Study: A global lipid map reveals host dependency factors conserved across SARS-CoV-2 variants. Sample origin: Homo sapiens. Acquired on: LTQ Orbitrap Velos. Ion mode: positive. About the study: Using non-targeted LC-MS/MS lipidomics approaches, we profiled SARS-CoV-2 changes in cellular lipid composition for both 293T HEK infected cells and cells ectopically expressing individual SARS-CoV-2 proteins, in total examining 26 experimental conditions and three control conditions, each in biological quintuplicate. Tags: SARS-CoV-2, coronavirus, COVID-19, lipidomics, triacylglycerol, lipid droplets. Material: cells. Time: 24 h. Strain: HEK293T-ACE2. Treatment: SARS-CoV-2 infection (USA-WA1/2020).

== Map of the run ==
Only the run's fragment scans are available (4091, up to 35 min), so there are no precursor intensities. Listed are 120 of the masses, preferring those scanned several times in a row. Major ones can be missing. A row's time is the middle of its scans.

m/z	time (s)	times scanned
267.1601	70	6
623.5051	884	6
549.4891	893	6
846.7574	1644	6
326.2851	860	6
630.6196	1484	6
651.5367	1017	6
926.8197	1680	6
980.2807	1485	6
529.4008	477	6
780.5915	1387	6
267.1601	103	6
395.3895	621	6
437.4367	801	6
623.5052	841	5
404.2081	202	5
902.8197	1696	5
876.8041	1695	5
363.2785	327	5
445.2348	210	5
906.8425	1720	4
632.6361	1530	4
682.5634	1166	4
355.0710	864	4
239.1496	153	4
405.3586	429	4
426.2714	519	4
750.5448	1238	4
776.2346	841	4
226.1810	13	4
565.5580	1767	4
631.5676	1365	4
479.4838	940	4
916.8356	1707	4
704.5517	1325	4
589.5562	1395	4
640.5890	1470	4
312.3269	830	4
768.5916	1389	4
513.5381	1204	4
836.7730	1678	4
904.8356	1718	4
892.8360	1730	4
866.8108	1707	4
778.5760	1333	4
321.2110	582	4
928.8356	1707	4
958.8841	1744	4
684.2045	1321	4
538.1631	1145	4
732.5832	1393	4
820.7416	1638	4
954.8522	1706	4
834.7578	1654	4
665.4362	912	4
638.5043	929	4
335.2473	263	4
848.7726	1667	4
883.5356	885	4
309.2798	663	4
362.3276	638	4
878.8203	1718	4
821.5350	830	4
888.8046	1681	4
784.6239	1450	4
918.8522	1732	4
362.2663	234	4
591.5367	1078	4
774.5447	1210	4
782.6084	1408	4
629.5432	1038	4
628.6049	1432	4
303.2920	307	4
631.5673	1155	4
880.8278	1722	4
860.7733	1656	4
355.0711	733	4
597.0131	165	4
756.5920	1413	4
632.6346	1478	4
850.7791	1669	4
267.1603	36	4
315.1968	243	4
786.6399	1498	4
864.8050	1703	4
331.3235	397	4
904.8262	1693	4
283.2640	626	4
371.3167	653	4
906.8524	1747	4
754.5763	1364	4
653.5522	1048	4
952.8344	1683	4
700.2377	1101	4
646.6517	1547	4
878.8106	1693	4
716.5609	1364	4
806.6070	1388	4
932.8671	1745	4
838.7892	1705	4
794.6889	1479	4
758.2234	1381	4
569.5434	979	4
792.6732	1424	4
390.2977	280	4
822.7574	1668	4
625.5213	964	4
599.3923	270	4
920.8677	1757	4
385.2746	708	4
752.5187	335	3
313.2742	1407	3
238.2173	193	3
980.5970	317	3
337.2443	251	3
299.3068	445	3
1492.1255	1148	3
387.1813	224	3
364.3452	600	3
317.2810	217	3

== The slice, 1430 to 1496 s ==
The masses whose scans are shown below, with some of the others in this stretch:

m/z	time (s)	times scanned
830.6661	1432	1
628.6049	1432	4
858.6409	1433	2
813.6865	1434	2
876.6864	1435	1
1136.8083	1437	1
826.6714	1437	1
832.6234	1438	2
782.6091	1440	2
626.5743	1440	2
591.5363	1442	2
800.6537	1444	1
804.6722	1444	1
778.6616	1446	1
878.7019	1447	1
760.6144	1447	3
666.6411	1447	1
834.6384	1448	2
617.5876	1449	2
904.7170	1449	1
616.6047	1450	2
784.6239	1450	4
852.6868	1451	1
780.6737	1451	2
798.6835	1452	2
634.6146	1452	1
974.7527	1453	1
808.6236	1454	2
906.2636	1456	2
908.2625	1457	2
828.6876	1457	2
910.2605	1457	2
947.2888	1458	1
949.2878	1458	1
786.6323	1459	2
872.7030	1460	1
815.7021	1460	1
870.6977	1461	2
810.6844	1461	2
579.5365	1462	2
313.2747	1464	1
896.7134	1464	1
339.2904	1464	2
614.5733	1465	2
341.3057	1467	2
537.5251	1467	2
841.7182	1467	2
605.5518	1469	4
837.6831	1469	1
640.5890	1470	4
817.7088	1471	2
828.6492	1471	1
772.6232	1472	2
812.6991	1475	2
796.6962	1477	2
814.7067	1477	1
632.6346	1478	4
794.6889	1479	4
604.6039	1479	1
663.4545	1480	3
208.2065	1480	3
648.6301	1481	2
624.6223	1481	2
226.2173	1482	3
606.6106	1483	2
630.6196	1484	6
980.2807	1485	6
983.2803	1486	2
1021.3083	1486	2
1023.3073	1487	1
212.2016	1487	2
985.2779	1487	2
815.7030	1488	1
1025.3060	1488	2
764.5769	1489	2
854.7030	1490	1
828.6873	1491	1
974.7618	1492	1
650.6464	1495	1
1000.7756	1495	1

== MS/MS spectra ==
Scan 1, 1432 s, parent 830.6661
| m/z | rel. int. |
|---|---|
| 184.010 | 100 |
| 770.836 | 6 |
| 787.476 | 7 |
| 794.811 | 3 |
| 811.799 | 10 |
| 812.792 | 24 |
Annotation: Ion formula probably C47H93NO8P+. A better scan would help confirm this.

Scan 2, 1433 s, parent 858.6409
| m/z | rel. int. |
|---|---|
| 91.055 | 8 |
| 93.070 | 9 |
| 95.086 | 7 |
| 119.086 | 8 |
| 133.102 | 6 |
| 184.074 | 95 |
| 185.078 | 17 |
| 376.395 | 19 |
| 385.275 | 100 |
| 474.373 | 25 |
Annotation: The ion is C51H89NO7P+. Class: Glycerophospholipids.
Annotated peaks: 91.055 C7H7+; 93.070 C7H9+; 95.086 C7H11+; 119.086 C9H11+; 133.102 C10H13+; 184.074 C5H15NO4P+; 376.395 C26H50N+; 385.275 C25H37O3+; 474.373 C26H53NO4P+

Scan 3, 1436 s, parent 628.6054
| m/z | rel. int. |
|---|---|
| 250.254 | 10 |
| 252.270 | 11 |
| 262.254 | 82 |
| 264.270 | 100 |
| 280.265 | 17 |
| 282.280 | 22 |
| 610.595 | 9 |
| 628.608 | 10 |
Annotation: [M+H-H2O]+ of Cer 42:3;O2, C42H79NO3 (rule-based lipid annotation).
Annotated peaks: 250.254 C17H32N+; 252.270 C17H34N+; 262.254 C18H32N+; 264.270 C18H34N+; 280.265 C18H34NO+; 282.280 C18H36NO+; 610.595 C42H76NO+ (H2O lost); 628.608 C42H78NO2+ (precursor)

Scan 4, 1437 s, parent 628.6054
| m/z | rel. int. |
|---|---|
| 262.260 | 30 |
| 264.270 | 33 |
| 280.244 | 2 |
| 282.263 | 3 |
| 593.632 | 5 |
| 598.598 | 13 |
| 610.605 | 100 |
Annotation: The fragments point to ceramide: Cer 18:1;O2/24:2, C42H79NO3, [M+H-H2O]+.
Annotated peaks: 264.270 C18H34N+

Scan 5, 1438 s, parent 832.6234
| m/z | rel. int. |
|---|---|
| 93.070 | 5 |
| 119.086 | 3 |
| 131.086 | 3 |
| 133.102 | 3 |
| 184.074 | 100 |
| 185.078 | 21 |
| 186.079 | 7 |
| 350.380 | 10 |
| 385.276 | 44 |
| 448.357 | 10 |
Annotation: The ion is C49H87NO7P+. Class: Glycerophospholipids.
Annotated peaks: 93.070 C7H9+; 184.074 C5H15NO4P+; 350.380 C24H48N+; 385.276 C25H37O3+; 448.357 C24H51NO4P+

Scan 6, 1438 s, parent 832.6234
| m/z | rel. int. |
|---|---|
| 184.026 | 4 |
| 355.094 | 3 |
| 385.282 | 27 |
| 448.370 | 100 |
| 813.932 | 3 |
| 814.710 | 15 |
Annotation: The ion is C49H87NO7P+. Class: Glycerophospholipids. A better scan would help confirm this.

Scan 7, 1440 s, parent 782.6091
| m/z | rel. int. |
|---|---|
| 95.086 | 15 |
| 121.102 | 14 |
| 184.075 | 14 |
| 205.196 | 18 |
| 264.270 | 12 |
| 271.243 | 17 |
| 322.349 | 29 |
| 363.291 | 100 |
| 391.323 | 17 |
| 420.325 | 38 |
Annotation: The ion is C45H85NO7P+. Class: Glycerophospholipids.
Annotated peaks: 95.086 C7H11+; 121.102 C9H13+; 184.075 C5H15NO4P+; 205.196 C15H25+; 264.270 C18H34N+; 271.243 C20H31+; 322.349 C22H44N+; 363.291 C23H39O3+; 391.323 C25H43O3+; 420.325 C22H47NO4P+

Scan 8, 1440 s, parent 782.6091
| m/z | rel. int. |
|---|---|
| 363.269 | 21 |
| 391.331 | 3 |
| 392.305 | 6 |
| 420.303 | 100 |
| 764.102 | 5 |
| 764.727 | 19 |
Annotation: The ion is C45H85NO7P+. Class: Glycerophospholipids. A better scan would help confirm this.

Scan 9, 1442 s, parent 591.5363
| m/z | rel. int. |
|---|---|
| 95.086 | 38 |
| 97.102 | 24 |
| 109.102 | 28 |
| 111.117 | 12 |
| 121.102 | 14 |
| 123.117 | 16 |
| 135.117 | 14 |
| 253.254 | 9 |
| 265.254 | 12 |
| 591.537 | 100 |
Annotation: The ion is C38H71O4+.
Annotated peaks: 95.086 C7H11+; 97.102 C7H13+; 109.102 C8H13+; 111.117 C8H15+; 121.102 C9H13+; 123.117 C9H15+; 135.117 C10H15+; 253.254 C17H33O+; 265.254 C18H33O+; 591.537 C38H71O4+ (precursor)

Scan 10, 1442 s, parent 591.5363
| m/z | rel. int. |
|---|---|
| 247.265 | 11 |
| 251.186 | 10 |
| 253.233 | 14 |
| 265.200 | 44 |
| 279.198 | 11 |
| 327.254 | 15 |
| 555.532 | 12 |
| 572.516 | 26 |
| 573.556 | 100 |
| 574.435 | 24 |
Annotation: Ion formula probably C38H71O4+. Much of the strong signal is not assigned to this ion.

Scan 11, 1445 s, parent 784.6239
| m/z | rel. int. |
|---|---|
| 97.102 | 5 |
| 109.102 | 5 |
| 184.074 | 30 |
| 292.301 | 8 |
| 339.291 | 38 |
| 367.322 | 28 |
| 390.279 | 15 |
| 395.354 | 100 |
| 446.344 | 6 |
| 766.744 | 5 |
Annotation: Lipid PE O-40:3 (C45H86NO7P, [M+H]+); chains and positions are not fixed.
Annotated peaks: 97.102 C7H13+; 109.102 C8H13+; 184.074 C5H15NO4P+; 292.301 C20H38N+; 339.291 C21H39O3+; 367.322 C23H43O3+; 390.279 C20H41NO4P+; 395.354 C25H47O3+

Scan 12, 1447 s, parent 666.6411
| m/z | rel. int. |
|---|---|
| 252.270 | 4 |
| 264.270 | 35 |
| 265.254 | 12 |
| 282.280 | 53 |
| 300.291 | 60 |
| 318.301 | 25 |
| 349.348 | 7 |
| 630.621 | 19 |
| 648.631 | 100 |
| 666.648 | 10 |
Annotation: Tentatively the lipid Cer 42:1;O3 (C42H83NO4, [M+H]+).
Annotated peaks: 264.270 C18H34N+; 265.254 C18H33O+; 282.280 C18H36NO+; 300.291 C18H38NO2+; 318.301 C18H40NO3+; 349.348 C24H45O+; 630.621 C42H80NO2+ (2 H2O lost); 648.631 C42H82NO3+ (H2O lost); 666.648 C42H84NO4+ (precursor)

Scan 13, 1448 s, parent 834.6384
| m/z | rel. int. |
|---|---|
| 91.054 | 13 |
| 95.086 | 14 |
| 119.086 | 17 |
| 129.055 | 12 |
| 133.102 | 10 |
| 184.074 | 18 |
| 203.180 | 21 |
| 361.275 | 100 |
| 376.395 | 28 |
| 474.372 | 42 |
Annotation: The ion is C49H89NO7P+. Class: Glycerophospholipids.
Annotated peaks: 91.054 C7H7+; 95.086 C7H11+; 119.086 C9H11+; 129.055 C6H9O3+; 133.102 C10H13+; 184.074 C5H15NO4P+; 203.180 C15H23+; 361.275 C23H37O3+; 376.395 C26H50N+; 474.372 C26H53NO4P+

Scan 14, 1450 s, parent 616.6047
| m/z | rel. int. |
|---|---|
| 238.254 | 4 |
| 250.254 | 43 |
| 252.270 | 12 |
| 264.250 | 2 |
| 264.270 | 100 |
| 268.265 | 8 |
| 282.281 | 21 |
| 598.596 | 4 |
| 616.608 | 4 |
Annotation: Level 3: Cer 41:2;O2 | C41H79NO3 | [M+H-H2O]+.
Annotated peaks: 238.254 C16H32N+; 250.254 C17H32N+; 252.270 C17H34N+; 264.270 C18H34N+; 268.265 C17H34NO+; 282.281 C18H36NO+; 616.608 C41H78NO2+ (precursor)

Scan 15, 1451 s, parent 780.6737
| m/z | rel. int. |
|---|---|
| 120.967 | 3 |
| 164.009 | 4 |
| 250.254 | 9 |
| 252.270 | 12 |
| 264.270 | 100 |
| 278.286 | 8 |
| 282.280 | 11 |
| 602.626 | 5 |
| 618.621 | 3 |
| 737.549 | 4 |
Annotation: Likely formula C47H91NO8 ([M+H-H2O]+, ion C47H90NO7+). Class: Sphingolipids.
Annotated peaks: 250.254 C17H32N+; 252.270 C17H34N+; 264.270 C18H34N+; 278.286 C19H36N+; 282.280 C18H36NO+; 602.626 C41H80NO+

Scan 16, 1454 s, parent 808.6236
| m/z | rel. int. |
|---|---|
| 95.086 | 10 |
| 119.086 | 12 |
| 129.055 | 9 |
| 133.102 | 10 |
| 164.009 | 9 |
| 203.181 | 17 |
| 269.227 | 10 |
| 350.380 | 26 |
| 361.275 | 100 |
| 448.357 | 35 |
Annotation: The ion is C47H87NO7P+. Class: Glycerophospholipids.
Annotated peaks: 95.086 C7H11+; 119.086 C9H11+; 129.055 C6H9O3+; 133.102 C10H13+; 203.181 C15H23+; 269.227 C20H29+; 350.380 C24H48N+; 361.275 C23H37O3+; 448.357 C24H51NO4P+

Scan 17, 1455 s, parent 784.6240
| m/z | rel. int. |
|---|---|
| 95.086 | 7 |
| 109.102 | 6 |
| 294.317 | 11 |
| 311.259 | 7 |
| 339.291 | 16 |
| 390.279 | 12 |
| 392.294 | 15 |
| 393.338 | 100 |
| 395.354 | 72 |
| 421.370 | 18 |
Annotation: The ion is C45H87NO7P+. Class: Glycerophospholipids.
Annotated peaks: 95.086 C7H11+; 109.102 C8H13+; 294.317 C20H40N+; 311.259 C19H35O3+; 339.291 C21H39O3+; 390.279 C20H41NO4P+; 392.294 C20H43NO4P+; 393.338 C25H45O3+; 395.354 C25H47O3+; 421.370 C27H49O3+

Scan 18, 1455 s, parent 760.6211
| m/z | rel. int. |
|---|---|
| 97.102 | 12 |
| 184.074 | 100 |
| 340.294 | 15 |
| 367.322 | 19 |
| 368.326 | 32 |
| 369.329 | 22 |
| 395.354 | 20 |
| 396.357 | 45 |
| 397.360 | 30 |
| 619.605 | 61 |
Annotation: The ion is C43H87NO7P+. Class: Glycerophospholipids.
Annotated peaks: 97.102 C7H13+; 184.074 C5H15NO4P+; 367.322 C23H43O3+; 395.354 C25H47O3+; 619.605 C41H79O3+

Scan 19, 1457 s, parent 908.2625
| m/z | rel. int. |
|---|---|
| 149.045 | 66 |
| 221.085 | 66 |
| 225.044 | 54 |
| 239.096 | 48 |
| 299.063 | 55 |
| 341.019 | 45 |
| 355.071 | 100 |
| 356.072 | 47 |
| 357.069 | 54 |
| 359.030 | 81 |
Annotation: By mass alone: 149.045 C5H9O5+.

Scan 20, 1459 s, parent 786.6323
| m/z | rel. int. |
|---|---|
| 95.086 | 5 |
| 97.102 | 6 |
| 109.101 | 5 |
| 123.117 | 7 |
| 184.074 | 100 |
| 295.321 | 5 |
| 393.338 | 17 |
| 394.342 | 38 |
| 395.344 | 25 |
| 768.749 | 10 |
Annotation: By mass alone: 123.117 C9H15+, 109.101 C8H13+, 97.102 C7H13+, 95.086 C7H11+.

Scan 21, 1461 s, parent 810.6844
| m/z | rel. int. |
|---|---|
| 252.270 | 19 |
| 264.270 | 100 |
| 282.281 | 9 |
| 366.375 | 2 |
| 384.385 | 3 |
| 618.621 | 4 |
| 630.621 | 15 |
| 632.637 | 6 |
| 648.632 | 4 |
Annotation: Level 3: HexCer 18:1;O2/24:1 | C48H91NO8 | [M+H]+.
Annotated peaks: 252.270 C17H34N+; 264.270 C18H34N+; 282.281 C18H36NO+; 630.621 C42H80NO2+; 632.637 C42H82NO2+

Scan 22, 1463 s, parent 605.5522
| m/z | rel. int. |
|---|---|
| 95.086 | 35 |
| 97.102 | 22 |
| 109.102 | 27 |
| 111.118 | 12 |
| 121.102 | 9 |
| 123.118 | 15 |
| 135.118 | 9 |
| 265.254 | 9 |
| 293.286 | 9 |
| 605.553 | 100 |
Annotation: Likely formula C39H74O5 ([M+H-H2O]+, ion C39H73O4+).
Annotated peaks: 95.086 C7H11+; 97.102 C7H13+; 109.102 C8H13+; 111.118 C8H15+; 121.102 C9H13+; 123.118 C9H15+; 135.118 C10H15+; 265.254 C18H33O+; 293.286 C20H37O+; 605.553 C39H73O4+ (precursor)

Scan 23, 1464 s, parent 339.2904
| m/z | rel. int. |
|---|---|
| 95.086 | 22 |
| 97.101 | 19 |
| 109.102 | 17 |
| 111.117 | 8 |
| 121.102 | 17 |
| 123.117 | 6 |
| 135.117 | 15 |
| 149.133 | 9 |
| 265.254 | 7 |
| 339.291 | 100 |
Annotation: The ion is C21H39O3+.
Annotated peaks: 95.086 C7H11+; 97.101 C7H13+; 109.102 C8H13+; 111.117 C8H15+; 121.102 C9H13+; 123.117 C9H15+; 135.117 C10H15+; 149.133 C11H17+; 265.254 C18H33O+ (C3H6O2 lost); 339.291 C21H39O3+ (precursor)

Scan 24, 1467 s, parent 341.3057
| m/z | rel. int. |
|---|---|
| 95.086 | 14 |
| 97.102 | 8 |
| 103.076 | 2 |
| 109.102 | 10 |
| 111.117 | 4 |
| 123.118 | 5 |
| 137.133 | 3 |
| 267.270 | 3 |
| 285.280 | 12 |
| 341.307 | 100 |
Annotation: The ion is C21H41O3+.
Annotated peaks: 95.086 C7H11+; 97.102 C7H13+; 103.076 C5H11O2+; 109.102 C8H13+; 111.117 C8H15+; 123.118 C9H15+; 137.133 C10H17+; 267.270 C18H35O+ (C3H6O2 lost); 285.280 C18H37O2+ (C3H4O lost); 341.307 C21H41O3+ (precursor)

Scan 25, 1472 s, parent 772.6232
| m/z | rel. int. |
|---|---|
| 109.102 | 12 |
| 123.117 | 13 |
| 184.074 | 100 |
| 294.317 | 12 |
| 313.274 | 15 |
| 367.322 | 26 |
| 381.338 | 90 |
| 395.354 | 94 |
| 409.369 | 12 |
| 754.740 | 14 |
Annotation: ether phosphatidylcholine; PC O-36:2; C44H86NO7P; [M+H]+.
Annotated peaks: 109.102 C8H13+; 123.117 C9H15+; 184.074 C5H15NO4P+; 294.317 C20H40N+; 313.274 C19H37O3+; 367.322 C23H43O3+; 381.338 C24H45O3+; 395.354 C25H47O3+; 409.369 C26H49O3+

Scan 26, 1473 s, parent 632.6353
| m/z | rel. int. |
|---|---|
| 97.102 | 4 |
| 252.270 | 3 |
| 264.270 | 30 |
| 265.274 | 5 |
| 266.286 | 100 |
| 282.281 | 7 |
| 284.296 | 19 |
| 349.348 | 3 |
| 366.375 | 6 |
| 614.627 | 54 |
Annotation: The ion is C42H82NO2+.
Annotated peaks: 264.270 C18H34N+; 266.286 C18H36N+; 282.281 C18H36NO+; 284.296 C18H38NO+; 366.375 C24H48NO+; 614.627 C42H80NO+ (H2O lost)

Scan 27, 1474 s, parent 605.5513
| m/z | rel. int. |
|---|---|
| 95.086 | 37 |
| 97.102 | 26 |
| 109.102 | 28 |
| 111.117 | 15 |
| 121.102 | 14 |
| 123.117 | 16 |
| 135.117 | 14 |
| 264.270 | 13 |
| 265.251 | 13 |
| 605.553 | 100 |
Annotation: Likely formula C39H74O5 ([M+H-H2O]+, ion C39H73O4+). Class: Glycerolipids.
Annotated peaks: 95.086 C7H11+; 97.102 C7H13+; 109.102 C8H13+; 111.117 C8H15+; 121.102 C9H13+; 123.117 C9H15+; 135.117 C10H15+; 605.553 C39H73O4+ (precursor)

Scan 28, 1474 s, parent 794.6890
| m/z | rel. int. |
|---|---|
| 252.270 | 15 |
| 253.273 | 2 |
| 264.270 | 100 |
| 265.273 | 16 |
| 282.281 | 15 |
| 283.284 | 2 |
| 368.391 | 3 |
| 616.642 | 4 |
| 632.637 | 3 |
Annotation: Likely formula C48H93NO8 ([M+H-H2O]+, ion C48H92NO7+).
Annotated peaks: 252.270 C17H34N+; 264.270 C18H34N+; 282.281 C18H36NO+; 616.642 C42H82NO+

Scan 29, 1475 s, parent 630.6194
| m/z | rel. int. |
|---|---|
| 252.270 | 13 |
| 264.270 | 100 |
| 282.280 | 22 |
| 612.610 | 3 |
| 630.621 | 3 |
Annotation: Likely formula C42H81NO3 ([M+H-H2O]+, ion C42H80NO2+). Class: Sphingolipids.
Annotated peaks: 252.270 C17H34N+; 264.270 C18H34N+; 282.280 C18H36NO+; 630.621 C42H80NO2+ (precursor)

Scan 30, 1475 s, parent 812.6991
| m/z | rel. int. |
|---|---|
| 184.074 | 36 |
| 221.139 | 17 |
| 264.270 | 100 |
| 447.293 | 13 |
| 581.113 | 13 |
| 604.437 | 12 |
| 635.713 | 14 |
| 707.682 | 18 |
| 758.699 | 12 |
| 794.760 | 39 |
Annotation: Lipid: HexCer 18:1;O2/24:0 (C48H93NO8, [M+H]+). Double-bond positions are not determined.
Annotated peaks: 264.270 C18H34N+

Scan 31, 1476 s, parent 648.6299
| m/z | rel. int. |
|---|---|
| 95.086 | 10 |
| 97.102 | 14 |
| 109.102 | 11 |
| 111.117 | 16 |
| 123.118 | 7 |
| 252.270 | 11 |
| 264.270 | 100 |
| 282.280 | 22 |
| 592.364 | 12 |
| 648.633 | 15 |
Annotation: ceramide; Cer 18:1;O2/24:1; C42H81NO3; [M+H]+.
Annotated peaks: 95.086 C7H11+; 97.102 C7H13+; 109.102 C8H13+; 111.117 C8H15+; 123.118 C9H15+; 252.270 C17H34N+; 264.270 C18H34N+; 282.280 C18H36NO+; 648.633 C42H82NO3+ (precursor)

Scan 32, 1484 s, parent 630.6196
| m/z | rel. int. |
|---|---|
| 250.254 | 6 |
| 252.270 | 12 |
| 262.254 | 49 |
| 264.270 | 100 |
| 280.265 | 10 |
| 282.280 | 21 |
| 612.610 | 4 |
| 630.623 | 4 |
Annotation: Level 3: Cer 42:2;O2 | C42H81NO3 | [M+H-H2O]+.
Annotated peaks: 250.254 C17H32N+; 252.270 C17H34N+; 262.254 C18H32N+; 264.270 C18H34N+; 280.265 C18H34NO+; 282.280 C18H36NO+; 630.623 C42H80NO2+ (precursor)

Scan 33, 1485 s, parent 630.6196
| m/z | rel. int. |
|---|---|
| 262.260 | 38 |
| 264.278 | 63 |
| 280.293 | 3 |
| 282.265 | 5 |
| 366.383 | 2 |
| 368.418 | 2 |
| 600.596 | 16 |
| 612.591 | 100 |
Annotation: Ion formula probably C42H80NO2+. A better scan would help confirm this. Much of the strong signal is not assigned to this ion.

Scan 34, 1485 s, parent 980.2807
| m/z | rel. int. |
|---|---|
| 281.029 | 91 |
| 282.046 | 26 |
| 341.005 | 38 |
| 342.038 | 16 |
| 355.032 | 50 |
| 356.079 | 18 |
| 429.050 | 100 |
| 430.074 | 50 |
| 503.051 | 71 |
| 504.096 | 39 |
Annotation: Likely siloxane background ion. A better scan would help confirm this.

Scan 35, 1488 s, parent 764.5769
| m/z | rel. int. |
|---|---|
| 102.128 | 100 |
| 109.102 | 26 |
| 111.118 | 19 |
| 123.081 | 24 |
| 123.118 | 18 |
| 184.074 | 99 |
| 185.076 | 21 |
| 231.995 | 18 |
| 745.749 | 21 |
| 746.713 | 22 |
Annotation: By mass alone: 123.118 C9H15+, 123.081 C8H11O+, 111.118 C8H15+, 109.102 C8H13+, 102.128 C6H16N+.

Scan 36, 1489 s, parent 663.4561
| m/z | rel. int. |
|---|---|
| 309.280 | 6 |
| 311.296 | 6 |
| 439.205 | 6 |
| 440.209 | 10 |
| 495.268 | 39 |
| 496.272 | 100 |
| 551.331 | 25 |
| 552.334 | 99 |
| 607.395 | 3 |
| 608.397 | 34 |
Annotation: [M+H]+ of C42H63O4P, probably Tris(2,4-di-tert-butylphenyl)phosphate, CC(C)(C)c1ccc(OP(=O)(Oc2ccc(C(C)(C)C)cc2C(C)(C)C)Oc2ccc(C(C)(C)C)cc2C(C)(C)C)c(C(C)(C)C)c1.

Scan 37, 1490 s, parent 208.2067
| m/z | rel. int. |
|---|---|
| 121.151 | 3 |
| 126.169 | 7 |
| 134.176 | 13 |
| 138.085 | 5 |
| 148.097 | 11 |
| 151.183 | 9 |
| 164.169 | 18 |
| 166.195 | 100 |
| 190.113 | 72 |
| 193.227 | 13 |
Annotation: Ion formula probably C14H26N+. Much of the strong signal is not assigned to this ion.

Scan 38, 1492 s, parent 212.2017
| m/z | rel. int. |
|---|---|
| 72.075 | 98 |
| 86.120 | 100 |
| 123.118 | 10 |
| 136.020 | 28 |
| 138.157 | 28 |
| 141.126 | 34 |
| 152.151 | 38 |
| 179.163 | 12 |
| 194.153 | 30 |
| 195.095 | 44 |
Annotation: Ion formula probably C13H26NO+. A better scan would help confirm this. Much of the strong signal is not assigned to this ion.

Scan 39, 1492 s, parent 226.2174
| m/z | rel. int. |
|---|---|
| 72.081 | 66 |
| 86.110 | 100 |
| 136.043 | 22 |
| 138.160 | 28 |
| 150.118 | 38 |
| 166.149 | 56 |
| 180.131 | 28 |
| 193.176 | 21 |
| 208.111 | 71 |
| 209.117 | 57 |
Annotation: Ion formula probably C14H28NO+. Much of the strong signal is not assigned to this ion.

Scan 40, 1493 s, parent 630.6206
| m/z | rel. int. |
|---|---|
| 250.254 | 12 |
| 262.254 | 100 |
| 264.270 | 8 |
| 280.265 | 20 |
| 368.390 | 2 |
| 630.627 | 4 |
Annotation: Tentatively the lipid Cer 42:2;O2 (C42H81NO3, [M+H-H2O]+).
Annotated peaks: 250.254 C17H32N+; 262.254 C18H32N+; 264.270 C18H34N+; 280.265 C18H34NO+; 630.627 C42H80NO2+ (precursor)

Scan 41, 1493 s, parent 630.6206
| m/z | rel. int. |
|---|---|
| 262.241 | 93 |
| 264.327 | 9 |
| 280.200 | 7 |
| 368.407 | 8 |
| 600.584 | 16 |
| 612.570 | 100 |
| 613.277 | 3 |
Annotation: The ion is C42H80NO2+. A better scan would help confirm this. Much of the strong signal is not assigned to this ion.

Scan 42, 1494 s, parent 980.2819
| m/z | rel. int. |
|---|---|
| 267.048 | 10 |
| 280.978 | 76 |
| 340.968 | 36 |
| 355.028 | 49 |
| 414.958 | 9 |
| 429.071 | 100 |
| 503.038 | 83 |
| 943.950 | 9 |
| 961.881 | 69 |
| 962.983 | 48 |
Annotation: Likely siloxane background ion. A better scan would help confirm this.

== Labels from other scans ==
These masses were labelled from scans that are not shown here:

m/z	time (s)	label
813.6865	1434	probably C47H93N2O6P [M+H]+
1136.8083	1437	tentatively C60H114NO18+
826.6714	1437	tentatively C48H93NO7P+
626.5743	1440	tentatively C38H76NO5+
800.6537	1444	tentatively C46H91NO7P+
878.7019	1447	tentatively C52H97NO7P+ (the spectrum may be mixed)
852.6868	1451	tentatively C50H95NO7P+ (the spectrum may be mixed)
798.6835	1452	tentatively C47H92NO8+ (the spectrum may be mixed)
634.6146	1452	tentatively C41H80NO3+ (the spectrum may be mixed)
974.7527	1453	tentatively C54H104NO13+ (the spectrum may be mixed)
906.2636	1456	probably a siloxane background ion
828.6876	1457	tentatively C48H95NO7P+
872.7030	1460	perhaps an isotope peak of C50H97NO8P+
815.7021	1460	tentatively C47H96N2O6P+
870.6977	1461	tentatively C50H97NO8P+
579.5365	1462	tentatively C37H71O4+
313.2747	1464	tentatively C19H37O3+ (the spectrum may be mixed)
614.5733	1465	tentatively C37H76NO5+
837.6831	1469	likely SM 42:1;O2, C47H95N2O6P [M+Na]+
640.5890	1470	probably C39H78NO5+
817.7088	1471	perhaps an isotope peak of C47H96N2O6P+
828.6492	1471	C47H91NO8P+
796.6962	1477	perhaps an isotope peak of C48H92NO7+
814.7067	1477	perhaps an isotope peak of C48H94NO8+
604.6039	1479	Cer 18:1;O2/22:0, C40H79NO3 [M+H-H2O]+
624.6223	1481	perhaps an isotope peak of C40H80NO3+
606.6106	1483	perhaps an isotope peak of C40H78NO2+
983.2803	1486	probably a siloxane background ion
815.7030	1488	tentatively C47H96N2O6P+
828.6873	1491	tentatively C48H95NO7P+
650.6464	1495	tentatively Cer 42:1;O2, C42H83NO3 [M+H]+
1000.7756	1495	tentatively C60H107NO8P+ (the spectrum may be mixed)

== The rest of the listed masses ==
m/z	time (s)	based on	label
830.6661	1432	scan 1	tentatively C47H93NO8P+
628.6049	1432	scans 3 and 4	Cer 42:3;O2, C42H79NO3 [M+H-H2O]+
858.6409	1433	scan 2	C51H89NO7P+
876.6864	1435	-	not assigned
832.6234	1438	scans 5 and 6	C49H87NO7P+
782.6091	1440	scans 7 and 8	C45H85NO7P+
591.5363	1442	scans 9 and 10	C38H71O4+
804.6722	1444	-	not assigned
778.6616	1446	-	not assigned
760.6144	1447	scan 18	C43H87NO7P+
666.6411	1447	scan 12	tentatively Cer 42:1;O3, C42H83NO4 [M+H]+
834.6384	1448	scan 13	C49H89NO7P+
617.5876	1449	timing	probably [M+H-NH3]+ of the molecule that gives 616.6047 (Cer 41:2;O2)
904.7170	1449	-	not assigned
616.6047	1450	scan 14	Cer 41:2;O2, C41H79NO3 [M+H-H2O]+
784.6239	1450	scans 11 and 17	PE O-40:3, C45H86NO7P [M+H]+
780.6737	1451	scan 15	probably C47H91NO8 [M+H-H2O]+
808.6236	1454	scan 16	C47H87NO7P+
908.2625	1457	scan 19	not assigned
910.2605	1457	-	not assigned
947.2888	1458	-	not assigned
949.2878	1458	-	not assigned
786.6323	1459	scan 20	not assigned
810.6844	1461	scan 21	HexCer 18:1;O2/24:1, C48H91NO8 [M+H]+
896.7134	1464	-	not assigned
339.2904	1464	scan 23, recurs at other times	C21H39O3+ (perhaps background, or a peak's tail)
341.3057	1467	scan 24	C21H41O3+
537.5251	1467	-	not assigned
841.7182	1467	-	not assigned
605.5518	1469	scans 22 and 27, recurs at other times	probably C39H74O5 [M+H-H2O]+ (perhaps background, or a peak's tail)
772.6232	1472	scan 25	PC O-36:2, C44H86NO7P [M+H]+
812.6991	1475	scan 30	HexCer 18:1;O2/24:0, C48H93NO8 [M+H]+
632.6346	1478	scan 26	C42H82NO2+
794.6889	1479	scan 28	probably C48H93NO8 [M+H-H2O]+
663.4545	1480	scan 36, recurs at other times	likely Tris(2,4-di-tert-butylphenyl)phosphate, C42H63O4P [M+H]+, usually a lab contaminant (perhaps background, or a peak's tail)
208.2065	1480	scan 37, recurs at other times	tentatively C14H26N+ (the spectrum may be mixed) (perhaps background, or a peak's tail)
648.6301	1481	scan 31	Cer 18:1;O2/24:1, C42H81NO3 [M+H]+
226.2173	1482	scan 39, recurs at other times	tentatively C14H28NO+ (the spectrum may be mixed) (perhaps background, or a peak's tail)
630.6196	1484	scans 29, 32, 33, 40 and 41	Cer 42:2;O2, C42H81NO3 [M+H-H2O]+
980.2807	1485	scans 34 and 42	probably a siloxane background ion
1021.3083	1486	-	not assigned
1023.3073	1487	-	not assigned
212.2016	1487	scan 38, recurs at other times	tentatively C13H26NO+ (the spectrum may be mixed) (perhaps background, or a peak's tail)
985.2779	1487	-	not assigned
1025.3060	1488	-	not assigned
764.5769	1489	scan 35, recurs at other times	not assigned (perhaps background, or a peak's tail)
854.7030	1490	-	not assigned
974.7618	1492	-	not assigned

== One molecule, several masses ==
- At 1450 s, 2 masses probably come from one molecule, Cer 41:2;O2 (C41H79NO3): 616.6047 [M+H-H2O]+ and 617.5876 [M+H-NH3]+.